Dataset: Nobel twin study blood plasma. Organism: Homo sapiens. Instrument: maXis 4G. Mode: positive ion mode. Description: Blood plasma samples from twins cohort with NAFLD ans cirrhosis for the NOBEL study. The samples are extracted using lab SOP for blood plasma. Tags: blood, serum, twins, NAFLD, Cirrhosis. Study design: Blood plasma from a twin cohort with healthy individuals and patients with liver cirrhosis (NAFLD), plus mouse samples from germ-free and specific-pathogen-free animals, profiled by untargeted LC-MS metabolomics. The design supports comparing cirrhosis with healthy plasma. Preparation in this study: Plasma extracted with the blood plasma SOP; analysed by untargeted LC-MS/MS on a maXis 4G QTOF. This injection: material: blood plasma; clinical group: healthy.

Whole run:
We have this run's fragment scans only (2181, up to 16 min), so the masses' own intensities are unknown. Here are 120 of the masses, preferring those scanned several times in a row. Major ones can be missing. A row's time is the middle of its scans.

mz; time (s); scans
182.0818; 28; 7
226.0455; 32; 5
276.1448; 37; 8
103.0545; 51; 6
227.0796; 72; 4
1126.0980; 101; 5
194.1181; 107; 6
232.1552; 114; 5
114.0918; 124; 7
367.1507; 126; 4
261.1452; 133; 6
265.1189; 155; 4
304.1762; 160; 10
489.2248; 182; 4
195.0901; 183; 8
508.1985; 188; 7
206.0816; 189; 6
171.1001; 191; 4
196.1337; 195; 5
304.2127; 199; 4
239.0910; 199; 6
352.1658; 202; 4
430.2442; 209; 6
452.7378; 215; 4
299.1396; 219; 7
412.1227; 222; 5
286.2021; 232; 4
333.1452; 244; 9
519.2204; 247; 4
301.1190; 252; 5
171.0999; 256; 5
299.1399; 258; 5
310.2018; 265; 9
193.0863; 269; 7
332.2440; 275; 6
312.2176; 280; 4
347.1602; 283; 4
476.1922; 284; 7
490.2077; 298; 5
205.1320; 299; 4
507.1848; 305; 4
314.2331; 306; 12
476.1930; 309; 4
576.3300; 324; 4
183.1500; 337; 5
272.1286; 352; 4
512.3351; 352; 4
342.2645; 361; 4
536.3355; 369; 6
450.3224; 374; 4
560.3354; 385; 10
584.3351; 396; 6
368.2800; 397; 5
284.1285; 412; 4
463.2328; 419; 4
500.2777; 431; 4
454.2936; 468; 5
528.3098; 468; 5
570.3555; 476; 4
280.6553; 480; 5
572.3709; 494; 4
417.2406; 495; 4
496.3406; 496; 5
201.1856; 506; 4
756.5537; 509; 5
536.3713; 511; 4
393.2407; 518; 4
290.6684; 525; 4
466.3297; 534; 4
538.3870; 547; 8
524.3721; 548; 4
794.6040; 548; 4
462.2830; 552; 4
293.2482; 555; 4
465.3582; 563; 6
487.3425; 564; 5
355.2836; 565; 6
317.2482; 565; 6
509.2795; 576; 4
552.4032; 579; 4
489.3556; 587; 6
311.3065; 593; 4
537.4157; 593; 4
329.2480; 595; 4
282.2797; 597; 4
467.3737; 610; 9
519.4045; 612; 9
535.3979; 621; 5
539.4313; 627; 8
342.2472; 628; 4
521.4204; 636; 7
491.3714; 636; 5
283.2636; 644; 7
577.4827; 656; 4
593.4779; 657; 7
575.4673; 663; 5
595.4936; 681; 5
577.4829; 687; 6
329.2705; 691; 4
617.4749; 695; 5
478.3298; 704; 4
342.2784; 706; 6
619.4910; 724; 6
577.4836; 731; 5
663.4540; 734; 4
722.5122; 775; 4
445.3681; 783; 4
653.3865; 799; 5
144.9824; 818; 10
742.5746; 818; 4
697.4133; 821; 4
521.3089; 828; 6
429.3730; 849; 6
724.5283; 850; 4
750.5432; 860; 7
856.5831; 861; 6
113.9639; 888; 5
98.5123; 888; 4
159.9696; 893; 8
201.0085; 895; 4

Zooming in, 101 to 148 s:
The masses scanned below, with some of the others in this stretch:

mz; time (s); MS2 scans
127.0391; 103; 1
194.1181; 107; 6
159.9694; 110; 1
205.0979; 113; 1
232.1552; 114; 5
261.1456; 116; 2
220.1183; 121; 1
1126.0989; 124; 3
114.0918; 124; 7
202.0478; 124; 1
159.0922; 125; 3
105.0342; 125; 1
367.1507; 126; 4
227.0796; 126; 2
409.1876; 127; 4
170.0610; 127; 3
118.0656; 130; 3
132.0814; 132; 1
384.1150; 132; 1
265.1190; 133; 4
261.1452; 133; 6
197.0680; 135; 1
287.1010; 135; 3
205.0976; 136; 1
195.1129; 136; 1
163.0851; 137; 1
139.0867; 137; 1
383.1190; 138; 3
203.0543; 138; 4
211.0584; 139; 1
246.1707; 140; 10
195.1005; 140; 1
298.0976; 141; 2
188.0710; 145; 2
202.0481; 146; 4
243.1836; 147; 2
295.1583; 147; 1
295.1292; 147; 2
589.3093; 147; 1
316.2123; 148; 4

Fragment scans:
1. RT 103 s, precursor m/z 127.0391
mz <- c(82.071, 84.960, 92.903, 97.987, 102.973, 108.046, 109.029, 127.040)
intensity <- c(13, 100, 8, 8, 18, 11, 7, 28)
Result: Best ion formula, uncertain: C6H7O3+. The call may need more than this one scan. Some main peaks are unassigned, so the spectrum may be mixed.

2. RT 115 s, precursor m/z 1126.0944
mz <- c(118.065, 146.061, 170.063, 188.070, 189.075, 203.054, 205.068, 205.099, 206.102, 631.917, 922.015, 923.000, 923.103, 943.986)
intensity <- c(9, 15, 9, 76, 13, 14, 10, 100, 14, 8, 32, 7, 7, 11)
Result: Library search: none. No formula scored well. By mass alone: 118.065 C8H8N+.

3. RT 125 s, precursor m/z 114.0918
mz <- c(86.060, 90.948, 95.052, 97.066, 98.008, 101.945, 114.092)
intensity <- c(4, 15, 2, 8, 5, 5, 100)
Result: Composition C6H12NO+; not identified further. This scan alone may not settle the call.

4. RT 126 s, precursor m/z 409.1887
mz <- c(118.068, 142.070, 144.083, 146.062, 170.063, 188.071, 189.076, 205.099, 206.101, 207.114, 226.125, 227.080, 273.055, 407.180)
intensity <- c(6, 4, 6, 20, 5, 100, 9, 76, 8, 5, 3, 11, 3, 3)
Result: Composition C22H25N4O4+; not identified further. This scan alone may not settle the call.

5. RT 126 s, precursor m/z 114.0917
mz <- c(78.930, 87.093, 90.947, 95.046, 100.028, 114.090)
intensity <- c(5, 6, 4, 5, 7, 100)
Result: Composition C6H12NO+; not identified further.

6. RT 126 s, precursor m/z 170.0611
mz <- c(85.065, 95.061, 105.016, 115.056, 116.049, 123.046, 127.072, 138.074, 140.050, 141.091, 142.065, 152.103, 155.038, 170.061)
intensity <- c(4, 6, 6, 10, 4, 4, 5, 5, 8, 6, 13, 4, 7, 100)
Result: Composition C11H8NO+; not identified further. This scan alone may not settle the call.

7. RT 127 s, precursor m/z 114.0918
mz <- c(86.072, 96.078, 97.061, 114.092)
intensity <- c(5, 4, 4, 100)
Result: Composition C6H12NO+; not identified further. This scan alone may not settle the call.

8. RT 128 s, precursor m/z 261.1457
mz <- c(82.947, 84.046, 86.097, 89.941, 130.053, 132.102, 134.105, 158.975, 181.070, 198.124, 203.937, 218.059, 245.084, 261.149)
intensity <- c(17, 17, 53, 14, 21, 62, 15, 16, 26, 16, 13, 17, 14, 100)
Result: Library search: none. No formula scored well. Precursor loses C5H7NO3 to 132.102. By mass alone: 86.097 C5H12N+.

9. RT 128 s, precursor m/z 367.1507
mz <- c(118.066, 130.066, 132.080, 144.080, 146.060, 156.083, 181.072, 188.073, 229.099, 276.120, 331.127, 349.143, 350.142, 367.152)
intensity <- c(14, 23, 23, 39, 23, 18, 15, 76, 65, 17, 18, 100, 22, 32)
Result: Composition C17H23N2O7+; not identified further. This scan alone may not settle the call.

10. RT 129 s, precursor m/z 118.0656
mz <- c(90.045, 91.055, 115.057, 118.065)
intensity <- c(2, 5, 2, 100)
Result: Composition C8H8N+; not identified further. This scan alone may not settle the call. Estimated probability 0.94.
Peak assignments:
91.055 = C7H7+ (HCN lost)
118.065 = C8H8N+ precursor

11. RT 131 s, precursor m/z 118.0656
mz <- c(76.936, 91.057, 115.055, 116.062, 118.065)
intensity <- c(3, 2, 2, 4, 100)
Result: Composition C8H8N+; not identified further. This scan alone may not settle the call.

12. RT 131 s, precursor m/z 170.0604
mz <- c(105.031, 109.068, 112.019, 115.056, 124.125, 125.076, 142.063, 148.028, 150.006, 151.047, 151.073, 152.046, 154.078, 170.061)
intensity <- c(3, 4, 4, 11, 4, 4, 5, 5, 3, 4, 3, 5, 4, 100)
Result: Composition C11H8NO+; not identified further. This scan alone may not settle the call.

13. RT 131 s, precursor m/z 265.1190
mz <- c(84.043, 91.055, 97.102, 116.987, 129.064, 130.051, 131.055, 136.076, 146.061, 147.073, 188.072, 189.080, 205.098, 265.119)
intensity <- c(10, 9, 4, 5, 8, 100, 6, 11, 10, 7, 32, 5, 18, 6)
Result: Tentatively Phenylacetylglutamine, NC(=O)CCC(NC(=O)Cc1ccccc1)C(=O)O (C13H16N2O4, [M+H]+). Estimated probability 0.56. Class: Carboxylic acids and derivatives.
Peak assignments:
91.055 = C7H7+
97.102 = C7H13+
130.051 = C5H8NO3+
136.076 = C8H10NO+
146.061 = C9H8NO+
188.072 = C11H10NO2+ (C2H7NO2 lost)
205.098 = C11H13N2O2+ (C2H4O2 lost)
265.119 = C13H17N2O4+ precursor
Possible structures for C13H16N2O4 [M+H]+ (probability):
Phenylacetylglutamine, NC(=O)CCC(NC(=O)Cc1ccccc1)C(=O)O, p=56%
not listed, p=44%

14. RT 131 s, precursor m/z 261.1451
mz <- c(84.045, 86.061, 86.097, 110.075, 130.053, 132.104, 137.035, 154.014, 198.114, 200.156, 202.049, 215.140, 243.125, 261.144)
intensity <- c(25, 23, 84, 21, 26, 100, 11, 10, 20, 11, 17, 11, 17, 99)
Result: Composition C11H21N2O5+; not identified further. Estimated probability 0.95. Class: Carboxylic acids and derivatives.
Peak assignments:
84.045 = C4H6NO+
86.061 = C4H8NO+
86.097 = C5H12N+
130.053 = C8H6N2+•
137.035 = C6H5N2O2+
198.114 = C10H16NO3+ (CH5NO2 lost)
215.140 = C10H19N2O3+ (CH2O2 lost)
261.144 = C11H21N2O5+ precursor

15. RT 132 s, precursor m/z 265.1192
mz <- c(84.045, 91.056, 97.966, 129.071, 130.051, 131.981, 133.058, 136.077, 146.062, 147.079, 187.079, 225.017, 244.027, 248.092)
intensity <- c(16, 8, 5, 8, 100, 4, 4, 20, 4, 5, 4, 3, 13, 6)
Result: Tentatively Phenylacetylglutamine, NC(=O)CCC(NC(=O)Cc1ccccc1)C(=O)O (C13H16N2O4, [M+H]+). Estimated probability 0.56. Class: Carboxylic acids and derivatives.
Peak assignments:
84.045 = C4H6NO+
129.071 = C10H9+
130.051 = C5H8NO3+
136.077 = C8H10NO+
248.092 = C13H14NO4+ (NH3 lost)
Possible structures for C13H16N2O4 [M+H]+ (probability):
Phenylacetylglutamine, NC(=O)CCC(NC(=O)Cc1ccccc1)C(=O)O, p=56%
not listed, p=44%

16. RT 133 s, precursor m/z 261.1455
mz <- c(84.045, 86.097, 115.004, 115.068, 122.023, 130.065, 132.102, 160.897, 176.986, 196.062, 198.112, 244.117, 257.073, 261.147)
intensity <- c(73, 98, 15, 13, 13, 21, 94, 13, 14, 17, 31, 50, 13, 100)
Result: Tentatively gamma-Glutamylleucine, CC(C)CC(NC(=O)CCC(N)C(=O)O)C(=O)O or a related isomer (C11H20N2O5, [M+H]+). Estimated probability 0.58. Class: Carboxylic acids and derivatives.
Peak assignments:
84.045 = C4H6NO+
86.097 = C5H12N+
122.023 = C6H4NO2+
130.065 = C9H8N+
132.102 = C6H14NO2+
198.112 = C10H16NO3+ (CH5NO2 lost)
261.147 = C11H21N2O5+ precursor
Possible structures for C11H20N2O5 [M+H]+ (probability):
gamma-Glutamylleucine, CC(C)CC(NC(=O)CCC(N)C(=O)O)C(=O)O, p=34%
gamma-Glu-Ile, CCC(C)C(NC(=O)CCC(N)C(=O)O)C(=O)O, p=31%
Glu-Leu, CC(C)CC(NC(=O)C(N)CCC(=O)O)C(=O)O, p=3%
not listed, p=32%

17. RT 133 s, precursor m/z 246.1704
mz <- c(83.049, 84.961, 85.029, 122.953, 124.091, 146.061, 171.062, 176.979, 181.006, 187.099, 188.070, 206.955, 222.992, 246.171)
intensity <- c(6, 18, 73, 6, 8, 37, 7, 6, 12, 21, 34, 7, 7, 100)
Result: Best ion formula, uncertain: C12H24NO4+.

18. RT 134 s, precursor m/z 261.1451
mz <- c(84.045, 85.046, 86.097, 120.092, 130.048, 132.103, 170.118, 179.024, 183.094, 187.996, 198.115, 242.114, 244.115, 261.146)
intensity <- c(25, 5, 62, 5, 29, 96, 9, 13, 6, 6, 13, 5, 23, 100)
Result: Likely gamma-Glutamylleucine, CC(C)CC(NC(=O)CCC(N)C(=O)O)C(=O)O or a close isomer (C11H20N2O5, [M+H]+). Estimated probability 0.74. Class: Carboxylic acids and derivatives.
Peak assignments:
84.045 = C4H6NO+
86.097 = C5H12N+
132.103 = C6H14NO2+
170.118 = C9H16NO2+ (C2H5NO3 lost)
261.146 = C11H21N2O5+ precursor
Possible structures for C11H20N2O5 [M+H]+ (probability):
gamma-Glutamylleucine, CC(C)CC(NC(=O)CCC(N)C(=O)O)C(=O)O, p=45%
gamma-Glu-Ile, CCC(C)C(NC(=O)CCC(N)C(=O)O)C(=O)O, p=19%
2-[[(4S)-4-amino-4-carboxybutanoyl]amino]hexanoic acid, CCCCC(NC(=O)CCC(N)C(=O)O)C(=O)O, p=4%
not listed, p=32%

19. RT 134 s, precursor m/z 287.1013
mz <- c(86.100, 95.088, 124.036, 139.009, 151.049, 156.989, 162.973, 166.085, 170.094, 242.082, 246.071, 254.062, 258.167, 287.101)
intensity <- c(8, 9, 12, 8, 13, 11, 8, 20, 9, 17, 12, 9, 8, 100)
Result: Appears at about the same time as scan 13, and together they fit one molecule, C13H16N2O4, as [M+H]+ there and [M+Na]+ here. The ion is then C13H16N2NaO4+.

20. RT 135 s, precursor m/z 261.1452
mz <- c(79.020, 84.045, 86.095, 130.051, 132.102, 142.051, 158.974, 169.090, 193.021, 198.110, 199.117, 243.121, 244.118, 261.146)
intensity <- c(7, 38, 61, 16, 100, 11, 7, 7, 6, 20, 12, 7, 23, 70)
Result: Tentatively gamma-Glutamylleucine, CC(C)CC(NC(=O)CCC(N)C(=O)O)C(=O)O or a related isomer (C11H20N2O5, [M+H]+). Estimated probability 0.58. Class: Carboxylic acids and derivatives.
Peak assignments:
84.045 = C4H6NO+
130.051 = C5H8NO3+
132.102 = C6H14NO2+
142.051 = C6H8NO3+
244.118 = C11H18NO5+ (NH3 lost)
261.146 = C11H21N2O5+ precursor
Possible structures for C11H20N2O5 [M+H]+ (probability):
gamma-Glutamylleucine, CC(C)CC(NC(=O)CCC(N)C(=O)O)C(=O)O, p=45%
gamma-Glu-Ile, CCC(C)C(NC(=O)CCC(N)C(=O)O)C(=O)O, p=19%
2-[[(4S)-4-amino-4-carboxybutanoyl]amino]hexanoic acid, CCCCC(NC(=O)CCC(N)C(=O)O)C(=O)O, p=4%
Glu-Leu, CC(C)CC(NC(=O)C(N)CCC(=O)O)C(=O)O, p=4%
not listed, p=28%

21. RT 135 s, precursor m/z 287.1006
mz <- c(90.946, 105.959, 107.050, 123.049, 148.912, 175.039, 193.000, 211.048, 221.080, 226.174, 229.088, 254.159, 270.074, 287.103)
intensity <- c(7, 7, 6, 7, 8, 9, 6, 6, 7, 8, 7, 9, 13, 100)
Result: Comes out with scan 13, and the two masses fit one molecule, C13H16N2O4, as [M+H]+ there and [M+Na]+ here. From this scan alone: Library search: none. No formula scored well. Precursor loses NH3 to 270.074. By mass alone: 107.050 C7H7O+.

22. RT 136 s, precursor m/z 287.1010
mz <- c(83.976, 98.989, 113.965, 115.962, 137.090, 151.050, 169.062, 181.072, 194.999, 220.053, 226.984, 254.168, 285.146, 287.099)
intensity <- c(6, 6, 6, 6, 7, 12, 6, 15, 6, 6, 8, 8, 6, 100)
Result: Elutes with scan 13, and the two masses fit one molecule, C13H16N2O4, as [M+H]+ there and [M+Na]+ here. The ion is then C13H16N2NaO4+.

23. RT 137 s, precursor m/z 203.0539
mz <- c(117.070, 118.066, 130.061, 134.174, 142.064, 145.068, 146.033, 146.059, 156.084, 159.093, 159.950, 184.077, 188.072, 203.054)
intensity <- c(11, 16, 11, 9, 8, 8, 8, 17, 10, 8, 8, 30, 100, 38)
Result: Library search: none. No formula scored well. By mass alone: 117.070 C9H9+.

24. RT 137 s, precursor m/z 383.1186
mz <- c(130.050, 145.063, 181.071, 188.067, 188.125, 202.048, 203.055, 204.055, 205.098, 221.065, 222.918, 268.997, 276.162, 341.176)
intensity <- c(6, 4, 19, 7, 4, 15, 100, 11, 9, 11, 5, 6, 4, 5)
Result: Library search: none. No formula scored well. Precursor loses C6H10O5 to 221.065, C6H12O6 to 203.055. By mass alone: 130.050 C5H8NO3+.

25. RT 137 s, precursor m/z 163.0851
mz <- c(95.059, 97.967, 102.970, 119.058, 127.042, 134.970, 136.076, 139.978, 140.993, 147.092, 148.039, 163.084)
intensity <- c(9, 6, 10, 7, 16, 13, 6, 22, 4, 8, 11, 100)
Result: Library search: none. No formula scored well. By mass alone: 147.092 C9H11N2+, 136.076 C8H10NO+.

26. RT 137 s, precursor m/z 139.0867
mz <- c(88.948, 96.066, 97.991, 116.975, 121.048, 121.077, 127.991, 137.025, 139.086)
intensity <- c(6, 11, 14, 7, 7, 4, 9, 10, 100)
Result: C7H11N2O+; most likely C7H10N2O as [M+H]+. No structure assigned.

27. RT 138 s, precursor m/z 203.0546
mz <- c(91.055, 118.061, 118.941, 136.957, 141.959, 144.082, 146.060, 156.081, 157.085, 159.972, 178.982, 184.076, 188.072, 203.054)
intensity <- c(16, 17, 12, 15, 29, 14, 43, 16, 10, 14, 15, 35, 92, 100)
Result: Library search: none. No formula scored well. By mass alone: 91.055 C7H7+.

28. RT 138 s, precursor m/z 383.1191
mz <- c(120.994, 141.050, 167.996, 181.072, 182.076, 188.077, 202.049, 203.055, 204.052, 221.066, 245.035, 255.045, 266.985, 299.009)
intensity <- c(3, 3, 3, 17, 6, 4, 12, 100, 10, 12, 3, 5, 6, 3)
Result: Best ion formula, uncertain: C14H16N8NaO4+. Estimated probability 0.55.
Peak assignments:
181.072 = C7H9N4O2+
202.049 = C9H6N4O2+•
203.055 = C7H8N4NaO2+
204.052 = C8H6N5O2+

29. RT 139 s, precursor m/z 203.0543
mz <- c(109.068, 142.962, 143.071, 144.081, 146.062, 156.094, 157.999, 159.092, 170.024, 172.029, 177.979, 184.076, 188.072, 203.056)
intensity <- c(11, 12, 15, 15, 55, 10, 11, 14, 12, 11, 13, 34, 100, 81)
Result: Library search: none. No formula scored well. By mass alone: 143.071 C7H11O3+.

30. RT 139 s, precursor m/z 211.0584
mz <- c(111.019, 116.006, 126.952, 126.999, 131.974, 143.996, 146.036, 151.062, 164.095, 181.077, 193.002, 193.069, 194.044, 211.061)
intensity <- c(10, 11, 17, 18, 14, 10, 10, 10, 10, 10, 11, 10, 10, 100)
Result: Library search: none. No formula scored well.

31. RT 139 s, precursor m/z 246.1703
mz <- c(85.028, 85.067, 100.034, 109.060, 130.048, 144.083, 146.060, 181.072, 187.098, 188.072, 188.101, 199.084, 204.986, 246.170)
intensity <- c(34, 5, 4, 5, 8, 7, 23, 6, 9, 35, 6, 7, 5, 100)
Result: Best ion formula, uncertain: C12H24NO4+.

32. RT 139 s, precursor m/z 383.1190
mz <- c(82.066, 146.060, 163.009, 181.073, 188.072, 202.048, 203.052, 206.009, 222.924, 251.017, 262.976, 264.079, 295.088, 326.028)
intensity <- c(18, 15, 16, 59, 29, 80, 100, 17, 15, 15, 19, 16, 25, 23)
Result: Best ion formula, uncertain: C14H16N8NaO4+. Estimated probability 0.53.
Peak assignments:
82.066 = C5H8N+
146.060 = C9H8NO+
181.073 = C7H9N4O2+

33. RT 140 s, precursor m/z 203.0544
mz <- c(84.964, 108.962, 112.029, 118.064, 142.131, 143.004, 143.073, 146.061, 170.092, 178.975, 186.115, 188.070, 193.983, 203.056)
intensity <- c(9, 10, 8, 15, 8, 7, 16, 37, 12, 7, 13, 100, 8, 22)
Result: Composition C7H8N4NaO2+; not identified further. This ion alone may not settle the call. Some main peaks are unassigned, so the spectrum may be mixed.

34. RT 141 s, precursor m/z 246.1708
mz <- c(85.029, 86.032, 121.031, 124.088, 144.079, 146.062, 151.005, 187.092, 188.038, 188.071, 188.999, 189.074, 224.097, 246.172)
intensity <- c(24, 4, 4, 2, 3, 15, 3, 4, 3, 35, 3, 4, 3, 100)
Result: Composition C12H24NO4+; not identified further. This scan alone may not settle the call.

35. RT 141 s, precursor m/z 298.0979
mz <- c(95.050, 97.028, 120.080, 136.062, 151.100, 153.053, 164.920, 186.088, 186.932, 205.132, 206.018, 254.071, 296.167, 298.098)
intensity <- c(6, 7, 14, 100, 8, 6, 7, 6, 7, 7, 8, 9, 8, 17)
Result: Best ion formula, uncertain: C11H16N5O3S+. Estimated probability 0.84. Class: 5'-deoxyribonucleosides.
Peak assignments:
95.050 = C6H7O+
97.028 = C5H5O2+
136.062 = C5H6N5+
186.088 = C7H12N3O3+
254.071 = C9H12N5O2S+ (C2H4O lost)
298.098 = C11H16N5O3S+ precursor
Possible structures for C11H15N5O3S [M+H]+ (probability):
5'-methylthioadenosine, CSCC1OC(n2cnc3c(N)ncnc32)C(O)C1O, p=26%
CSC1C(O)C(CO)OC1n1cnc2c(N)ncnc21, p=5%
not listed, p=69%

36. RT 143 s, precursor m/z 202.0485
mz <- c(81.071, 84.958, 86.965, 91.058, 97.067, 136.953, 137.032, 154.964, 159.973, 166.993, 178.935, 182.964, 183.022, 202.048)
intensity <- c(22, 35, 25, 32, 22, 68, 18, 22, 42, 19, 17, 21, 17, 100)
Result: Best ion formula, uncertain: C9H9NNaO3+. This ion alone may not settle the call. Some main peaks are unassigned, so the spectrum may be mixed.

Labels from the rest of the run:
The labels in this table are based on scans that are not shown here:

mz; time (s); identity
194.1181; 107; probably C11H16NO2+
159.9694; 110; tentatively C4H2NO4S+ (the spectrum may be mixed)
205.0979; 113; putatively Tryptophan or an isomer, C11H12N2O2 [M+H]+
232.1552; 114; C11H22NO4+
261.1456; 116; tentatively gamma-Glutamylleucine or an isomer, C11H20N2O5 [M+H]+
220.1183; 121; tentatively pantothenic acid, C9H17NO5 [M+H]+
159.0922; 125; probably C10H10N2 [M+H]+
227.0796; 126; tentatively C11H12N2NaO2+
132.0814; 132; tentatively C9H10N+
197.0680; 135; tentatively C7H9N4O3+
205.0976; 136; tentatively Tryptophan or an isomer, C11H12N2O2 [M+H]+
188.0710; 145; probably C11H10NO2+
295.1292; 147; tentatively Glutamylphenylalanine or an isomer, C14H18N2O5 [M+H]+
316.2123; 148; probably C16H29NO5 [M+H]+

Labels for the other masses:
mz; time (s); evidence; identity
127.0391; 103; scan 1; tentatively C6H7O3+ (the spectrum may be mixed)
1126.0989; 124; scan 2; unknown
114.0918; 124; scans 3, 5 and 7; probably C6H12NO+
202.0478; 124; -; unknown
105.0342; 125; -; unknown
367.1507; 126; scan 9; probably C17H23N2O7+
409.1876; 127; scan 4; probably C22H25N4O4+
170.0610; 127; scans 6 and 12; probably C11H8NO+
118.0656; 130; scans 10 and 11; probably C8H8N+
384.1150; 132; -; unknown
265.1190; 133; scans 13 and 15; tentatively Phenylacetylglutamine, C13H16N2O4 [M+H]+
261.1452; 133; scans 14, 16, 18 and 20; likely gamma-Glutamylleucine or an isomer, C11H20N2O5 [M+H]+
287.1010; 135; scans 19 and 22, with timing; probably [M+Na]+ of the molecule that gives 265.1190 (tentatively Phenylacetylglutamine)
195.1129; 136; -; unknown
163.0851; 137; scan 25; unknown
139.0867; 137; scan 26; probably C7H10N2O [M+H]+
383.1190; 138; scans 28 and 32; tentatively C14H16N8NaO4+
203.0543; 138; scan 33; probably C7H8N4NaO2+ (the spectrum may be mixed)
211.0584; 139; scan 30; unknown
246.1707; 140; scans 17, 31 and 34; tentatively C12H24NO4+
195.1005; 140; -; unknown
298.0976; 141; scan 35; tentatively C11H16N5O3S+
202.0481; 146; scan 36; tentatively C9H9NNaO3+ (the spectrum may be mixed)
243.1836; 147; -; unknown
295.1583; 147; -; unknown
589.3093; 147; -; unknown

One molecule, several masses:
- At 133 s, 2 masses probably come from one molecule, tentatively Phenylacetylglutamine (C13H16N2O4): 265.1190 [M+H]+ and 287.1010 [M+Na]+.